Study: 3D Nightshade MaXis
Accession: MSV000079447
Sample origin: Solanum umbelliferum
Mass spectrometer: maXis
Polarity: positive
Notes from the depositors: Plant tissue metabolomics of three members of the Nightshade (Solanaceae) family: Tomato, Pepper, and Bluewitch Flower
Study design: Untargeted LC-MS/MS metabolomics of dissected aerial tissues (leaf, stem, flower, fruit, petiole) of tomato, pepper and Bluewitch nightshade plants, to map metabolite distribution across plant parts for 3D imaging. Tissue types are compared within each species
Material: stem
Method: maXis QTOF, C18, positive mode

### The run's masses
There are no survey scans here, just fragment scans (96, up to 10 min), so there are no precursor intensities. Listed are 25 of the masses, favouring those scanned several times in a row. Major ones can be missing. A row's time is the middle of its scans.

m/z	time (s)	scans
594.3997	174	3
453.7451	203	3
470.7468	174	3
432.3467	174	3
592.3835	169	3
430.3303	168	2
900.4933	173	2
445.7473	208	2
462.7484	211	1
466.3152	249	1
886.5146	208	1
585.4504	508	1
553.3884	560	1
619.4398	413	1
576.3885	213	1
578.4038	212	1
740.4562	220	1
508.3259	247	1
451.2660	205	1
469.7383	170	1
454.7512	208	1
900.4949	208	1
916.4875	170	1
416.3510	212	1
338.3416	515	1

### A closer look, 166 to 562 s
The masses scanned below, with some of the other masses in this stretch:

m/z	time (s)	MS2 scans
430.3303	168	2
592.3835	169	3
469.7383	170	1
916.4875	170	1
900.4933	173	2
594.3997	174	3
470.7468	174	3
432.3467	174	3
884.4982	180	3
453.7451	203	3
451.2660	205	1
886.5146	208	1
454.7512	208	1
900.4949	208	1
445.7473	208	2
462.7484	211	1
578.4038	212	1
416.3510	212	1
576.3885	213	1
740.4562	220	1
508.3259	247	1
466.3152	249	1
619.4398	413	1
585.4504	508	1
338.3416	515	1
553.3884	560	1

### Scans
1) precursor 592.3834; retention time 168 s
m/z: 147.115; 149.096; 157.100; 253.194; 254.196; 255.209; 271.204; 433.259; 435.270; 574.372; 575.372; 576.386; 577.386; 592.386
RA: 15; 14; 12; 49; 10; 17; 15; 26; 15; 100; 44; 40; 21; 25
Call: Likely formula C33H53NO8 ([M+H]+, ion C33H54NO8+).
Annotated peaks:
- 149.096 = C10H13O+
- 157.100 = C12H13+
- 253.194 = C19H25+
- 255.209 = C19H27+
- 271.204 = C19H27O+
- 433.259 = C25H37O6+
- 574.372 = C33H52NO7+ (loss of H2O)
- 592.386 = precursor

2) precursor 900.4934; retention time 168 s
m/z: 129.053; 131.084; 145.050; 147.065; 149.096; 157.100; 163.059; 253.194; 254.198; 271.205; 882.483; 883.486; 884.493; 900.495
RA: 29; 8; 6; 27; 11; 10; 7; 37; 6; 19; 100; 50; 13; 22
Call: Tentatively CC1CNC2(OC3CC4C5CC=C6CC(OC7OC(CO)C(O)C(OC8OC(CO)C(O)C(O)C8O)C7OC7OC(C)C(O)C(O)C7O)CCC6(C)C5CCC4(C)C3C2C)C(O)C1 or a related isomer (C45H73NO17, [M+H]+).
Annotated peaks:
- 129.053 = C6H9O3+
- 145.050 = C6H9O4+
- 147.065 = C6H11O4+
- 149.096 = C10H13O+
- 163.059 = C6H11O5+
- 253.194 = C19H25+
- 271.205 = C19H27O+
- 882.483 = C45H72NO16+ (loss of H2O)
- 900.495 = precursor

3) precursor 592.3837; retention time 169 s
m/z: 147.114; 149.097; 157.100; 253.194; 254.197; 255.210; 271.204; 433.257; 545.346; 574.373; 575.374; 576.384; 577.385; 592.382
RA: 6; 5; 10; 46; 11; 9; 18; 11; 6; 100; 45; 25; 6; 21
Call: Likely formula C33H53NO8 ([M+H]+, ion C33H54NO8+).
Annotated peaks:
- 149.097 = C10H13O+
- 157.100 = C12H13+
- 253.194 = C19H25+
- 255.210 = C19H27+
- 271.204 = C19H27O+
- 433.257 = C25H37O6+
- 545.346 = C32H49O7+ (loss of CH5NO)
- 574.373 = C33H52NO7+ (loss of H2O)
- 592.382 = precursor

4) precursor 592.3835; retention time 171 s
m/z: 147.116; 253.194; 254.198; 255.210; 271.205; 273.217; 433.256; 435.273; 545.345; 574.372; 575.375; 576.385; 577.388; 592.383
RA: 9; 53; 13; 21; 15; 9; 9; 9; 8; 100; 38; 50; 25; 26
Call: Likely formula C33H53NO8 ([M+H]+, ion C33H54NO8+).
Annotated peaks:
- 147.116 = C11H15+
- 253.194 = C19H25+
- 255.210 = C19H27+
- 271.205 = C19H27O+
- 433.256 = C25H37O6+
- 435.273 = C25H39O6+
- 545.345 = C32H49O7+ (loss of CH5NO)
- 574.372 = C33H52NO7+ (loss of H2O)
- 592.383 = precursor

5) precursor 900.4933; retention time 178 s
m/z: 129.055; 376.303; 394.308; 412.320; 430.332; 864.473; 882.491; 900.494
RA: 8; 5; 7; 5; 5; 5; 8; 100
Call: Likely formula C45H73NO17 ([M+H]+, ion C45H74NO17+). Class: Steroids and steroid derivatives.
Annotated peaks:
- 129.055 = C6H9O3+
- 376.303 = C20H42NO5+
- 412.320 = C27H42NO2+
- 430.332 = C27H44NO3+
- 864.473 = C45H70NO15+ (loss of 2 H2O)
- 882.491 = C45H72NO16+ (loss of H2O)
- 900.494 = precursor

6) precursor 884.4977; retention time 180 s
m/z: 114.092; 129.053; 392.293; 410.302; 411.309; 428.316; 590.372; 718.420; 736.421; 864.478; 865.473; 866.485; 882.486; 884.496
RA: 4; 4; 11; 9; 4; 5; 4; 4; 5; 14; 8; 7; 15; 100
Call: Likely formula C45H73NO16 ([M+H]+, ion C45H74NO16+).
Annotated peaks:
- 114.092 = C6H12NO+
- 392.293 = C27H38NO+
- 411.309 = C24H43O5+
- 428.316 = C27H42NO3+
- 736.421 = C39H62NO12+
- 866.485 = C45H72NO15+ (loss of H2O)
- 884.496 = precursor
Chance of each structure for C45H73NO16 [M+H]+:
- CC1CCC2(NC1)OC1CC3C4CC=C5CC(OC6OC(CO)C(OC7OC(C)C(O)C(O)C7O)C(O)C6OC6OC(C)C(O)C(O)C6O)CCC5(C)C4CC(O)C3(C)C1C2C 12%
- CC1CCC2(NC1)OC1CC3C4CC=C5CC(OC6OC(CO)C(O)C(O)C6OC6OC(C)C(OC7OC(C)C(O)C(O)C7O)C(O)C6O)CCC5(C)C4CC(O)C3(C)C1C2C 6%
- CC1CCC2(NC1)OC1CC3C4CC=C5CC(OC6OC(CO)C(O)C(OC7OC(C)C(O)C(O)C7O)C6OC6OC(C)C(O)C(O)C6O)CCC5(C)C4CC(O)C3(C)C1C2C (in silico) 4%
- not listed 78%

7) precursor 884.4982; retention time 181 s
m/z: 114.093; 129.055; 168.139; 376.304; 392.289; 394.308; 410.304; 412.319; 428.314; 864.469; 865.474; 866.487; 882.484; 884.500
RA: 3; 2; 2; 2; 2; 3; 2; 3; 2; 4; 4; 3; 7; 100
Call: Best ion formula, uncertain: C45H74NO16+.
Annotated peaks:
- 129.055 = C6H9O3+
- 168.139 = C10H18NO+
- 376.304 = C20H42NO5+
- 410.304 = C27H40NO2+
- 412.319 = C27H42NO2+
- 428.314 = C27H42NO3+
- 866.487 = C45H72NO15+ (loss of H2O)
- 884.500 = precursor
Chance of each structure for C45H73NO16 [M+H]+:
- CC1CCC2(NC1)OC1CC3C4CC=C5CC(OC6OC(CO)C(OC7OC(C)C(O)C(O)C7O)C(O)C6OC6OC(C)C(O)C(O)C6O)CCC5(C)C4CC(O)C3(C)C1C2C 7%
- CC1CCC2(NC1)OC1CC3C4CC=C5CC(OC6OC(CO)C(O)C(O)C6OC6OC(C)C(OC7OC(C)C(O)C(O)C7O)C(O)C6O)CCC5(C)C4CC(O)C3(C)C1C2C 6%
- not listed 87%

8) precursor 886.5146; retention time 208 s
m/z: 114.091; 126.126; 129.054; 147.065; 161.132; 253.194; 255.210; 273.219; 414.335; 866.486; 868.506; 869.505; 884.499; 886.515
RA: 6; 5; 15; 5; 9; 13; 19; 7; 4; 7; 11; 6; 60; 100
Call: Likely formula C45H75NO16 ([M+H]+, ion C45H76NO16+).
Annotated peaks:
- 114.091 = C6H12NO+
- 129.054 = C6H9O3+
- 147.065 = C6H11O4+
- 161.132 = C12H17+
- 253.194 = C19H25+
- 255.210 = C19H27+
- 273.219 = C19H29O+
- 414.335 = C27H44NO2+
- 868.506 = C45H74NO15+ (loss of H2O)
- 886.515 = precursor
Chance of each structure for C45H75NO16 [M+H]+:
- CC1CCC2(NC1)OC1CC3C4CCC5CC(OC6OC(CO)C(OC7OC(CO)C(O)C(O)C7O)C(O)C6OC6OC(C)C(O)C(O)C6O)CCC5(C)C4CCC3(C)C1C2C (in silico) 8%
- CC1CCC2(NC1)OC1CC3C4CCC5C(OC6OC(CO)C(O)C(OC7OC(C)C(O)C(O)C7O)C6OC6OC(CO)C(O)C(O)C6O)CCCC5(C)C4CCC3(C)C1C2C 5%
- CC1CCC2(NC1)OC1CC3C4CCC5CC(OC6OC(CO)C(O)C(OC7OC(CO)C(O)C(O)C7O)C6OC6OC(C)C(O)C(O)C6O)CCC5(C)C4CCC3(C)C1C2C 3%
- not listed 84%

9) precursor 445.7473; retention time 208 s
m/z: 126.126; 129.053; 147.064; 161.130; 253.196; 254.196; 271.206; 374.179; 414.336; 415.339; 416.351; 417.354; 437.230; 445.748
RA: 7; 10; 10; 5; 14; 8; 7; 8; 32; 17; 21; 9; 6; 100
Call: No confident formula. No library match.

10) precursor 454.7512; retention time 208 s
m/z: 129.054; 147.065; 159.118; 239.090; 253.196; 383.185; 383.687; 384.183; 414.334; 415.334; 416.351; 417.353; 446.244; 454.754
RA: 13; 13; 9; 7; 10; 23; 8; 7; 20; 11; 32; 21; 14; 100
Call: By mass alone: 159.118 C12H15+. No confident formula. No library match.

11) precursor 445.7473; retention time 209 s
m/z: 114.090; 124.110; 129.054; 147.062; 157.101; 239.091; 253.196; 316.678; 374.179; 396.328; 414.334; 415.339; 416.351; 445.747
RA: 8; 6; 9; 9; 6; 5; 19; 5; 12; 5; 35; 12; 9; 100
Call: By mass alone: 157.101 C12H13+. No confident formula. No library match.

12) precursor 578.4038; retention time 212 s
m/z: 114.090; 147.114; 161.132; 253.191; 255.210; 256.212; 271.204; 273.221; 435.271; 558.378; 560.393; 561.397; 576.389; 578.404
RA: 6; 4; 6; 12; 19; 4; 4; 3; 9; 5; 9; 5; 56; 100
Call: Likely formula C33H55NO7 ([M+H]+, ion C33H56NO7+).

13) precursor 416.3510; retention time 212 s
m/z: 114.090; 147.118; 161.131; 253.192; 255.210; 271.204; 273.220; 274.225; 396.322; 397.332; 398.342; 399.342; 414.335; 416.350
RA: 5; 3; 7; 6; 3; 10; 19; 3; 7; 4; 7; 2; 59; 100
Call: The ion is C27H46NO2+.

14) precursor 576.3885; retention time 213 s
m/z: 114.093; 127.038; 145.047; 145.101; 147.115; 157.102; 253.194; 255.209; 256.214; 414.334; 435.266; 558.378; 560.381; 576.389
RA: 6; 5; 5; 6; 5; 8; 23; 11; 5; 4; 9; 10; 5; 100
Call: Tentatively 3beta-{O-glucopyranosyloxy}-22alphaN-spirosol-5-ene, CC1CCC2(NC1)OC1CC3C4CC=C5CC(OC6OC(CO)C(O)C(O)C6O)CCC5(C)C4CCC3(C)C1C2C or a related isomer (C33H53NO7, [M+H]+).
Annotated peaks:
- 127.038 = C6H7O3+
- 145.101 = C11H13+
- 157.102 = C12H13+
- 253.194 = C19H25+
- 255.209 = C19H27+
- 558.378 = C33H52NO6+ (loss of H2O)
- 576.389 = precursor

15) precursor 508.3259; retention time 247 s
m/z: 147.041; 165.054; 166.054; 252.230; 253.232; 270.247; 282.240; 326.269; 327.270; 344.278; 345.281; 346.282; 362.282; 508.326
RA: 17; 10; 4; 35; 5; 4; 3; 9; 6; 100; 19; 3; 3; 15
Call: Best ion formula, uncertain: C28H46NO7+.
Annotated peaks:
- 165.054 = C9H9O3+
- 252.230 = C16H30NO+
- 326.269 = C19H36NO3+
- 327.270 = C23H35O+
- 344.278 = C19H38NO4+
- 508.326 = precursor

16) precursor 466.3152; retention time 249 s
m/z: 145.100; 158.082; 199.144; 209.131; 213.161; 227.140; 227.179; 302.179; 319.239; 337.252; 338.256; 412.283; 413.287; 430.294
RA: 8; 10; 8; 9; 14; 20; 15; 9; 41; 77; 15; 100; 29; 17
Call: Tentatively glycocholic acid, CC(CCC(=O)NCC(=O)O)C1CCC2C3C(O)CC4CC(O)CCC4(C)C3CC(O)C12C (C26H43NO6, [M+H]+).
Annotated peaks:
- 145.100 = C11H13+
- 209.131 = C16H17+
- 227.179 = C17H23+
- 337.252 = C24H33O+
- 412.283 = C26H38NO3+ (loss of 3 H2O)
- 430.294 = C26H40NO4+ (loss of 2 H2O)
Chance of each structure for C26H43NO6 [M+H]+:
- glycocholic acid, CC(CCC(=O)NCC(=O)O)C1CCC2C3C(O)CC4CC(O)CCC4(C)C3CC(O)C12C 70%
- CC(CCC(=O)NCC(=O)O)C1CCC2C3(O)CCC4CC(O)CCC4(C)C3CC(O)C12C 6%
- not listed 24%

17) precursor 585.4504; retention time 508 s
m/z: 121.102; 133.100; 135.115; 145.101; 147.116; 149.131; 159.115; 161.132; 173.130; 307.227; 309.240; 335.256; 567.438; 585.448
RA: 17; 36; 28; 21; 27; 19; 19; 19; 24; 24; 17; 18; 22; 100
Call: The ion is C37H61O5+. Class: Glycerolipids.
Annotated peaks:
- 121.102 = C9H13+
- 145.101 = C11H13+
- 147.116 = C11H15+
- 149.131 = C11H17+
- 161.132 = C12H17+
- 307.227 = C19H31O3+
- 309.240 = C19H33O3+
- 335.256 = C21H35O3+
- 567.438 = C37H59O4+ (loss of H2O)
- 585.448 = precursor

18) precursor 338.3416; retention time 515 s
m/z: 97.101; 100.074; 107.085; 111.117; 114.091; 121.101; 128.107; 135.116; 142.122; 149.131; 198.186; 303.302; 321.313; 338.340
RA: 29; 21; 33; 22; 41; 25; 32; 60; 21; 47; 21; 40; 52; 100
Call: A weak lead: FA 22:1 amide, C22H43NO, [M+H]+.
Annotated peaks:
- 97.101 = C7H13+
- 107.085 = C8H11+
- 111.117 = C8H15+
- 114.091 = C6H12NO+
- 121.101 = C9H13+
- 128.107 = C7H14NO+
- 135.116 = C10H15+
- 142.122 = C8H16NO+
- 149.131 = C11H17+
- 198.186 = C12H24NO+
- 303.302 = C22H39+ (loss of H2O + NH3)
- 321.313 = C22H41O+ (loss of NH3)
- 338.340 = precursor

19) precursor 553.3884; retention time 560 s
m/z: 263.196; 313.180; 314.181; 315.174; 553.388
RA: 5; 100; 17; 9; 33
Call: Likely formula C30H58O5S ([M+Na]+, ion C30H58NaO5S+).
Annotated peaks:
- 313.180 = C15H30NaO3S+
- 553.388 = precursor
Chance of each structure for C30H58O5S [M+Na]+:
- Didodecyl 3,3'-sulphinylbispropionate, CCCCCCCCCCCCOC(=O)CC[S+]([O-])CCC(=O)OCCCCCCCCCCCC 37%
- not listed 63%

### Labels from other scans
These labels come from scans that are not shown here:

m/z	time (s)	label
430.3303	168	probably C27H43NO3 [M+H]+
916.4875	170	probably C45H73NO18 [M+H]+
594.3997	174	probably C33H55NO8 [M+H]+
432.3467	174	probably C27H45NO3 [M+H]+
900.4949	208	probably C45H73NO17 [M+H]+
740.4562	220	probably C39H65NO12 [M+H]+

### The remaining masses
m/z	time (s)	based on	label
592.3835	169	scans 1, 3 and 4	probably C33H53NO8 [M+H]+
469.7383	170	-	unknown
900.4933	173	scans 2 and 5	tentatively CC1CNC2(OC3CC4C5CC=C6CC(OC7OC(CO)C(O)C(OC8OC(CO)C(O)C(O)C8O)C7OC7OC(C)C(O)C(O)C7O)CCC6(C)C5CCC4(C)C3C2C)C(O)C1 or an isomer, C45H73NO17 [M+H]+
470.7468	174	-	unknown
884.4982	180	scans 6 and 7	probably C45H73NO16 [M+H]+
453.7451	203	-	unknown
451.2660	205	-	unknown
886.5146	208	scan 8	probably C45H75NO16 [M+H]+
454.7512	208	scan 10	unknown
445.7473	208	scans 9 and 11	unknown
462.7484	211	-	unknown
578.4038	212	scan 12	probably C33H55NO7 [M+H]+
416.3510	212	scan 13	probably C27H46NO2+
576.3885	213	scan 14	tentatively 3beta-{O-glucopyranosyloxy}-22alphaN-spirosol-5-ene or an isomer, C33H53NO7 [M+H]+
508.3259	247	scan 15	tentatively C28H46NO7+
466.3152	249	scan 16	tentatively glycocholic acid, C26H43NO6 [M+H]+
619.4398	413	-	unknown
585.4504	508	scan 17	C37H61O5+
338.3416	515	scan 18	tentatively FA 22:1 amide, C22H43NO [M+H]+, usually a lab contaminant
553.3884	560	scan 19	probably C30H58O5S [M+Na]+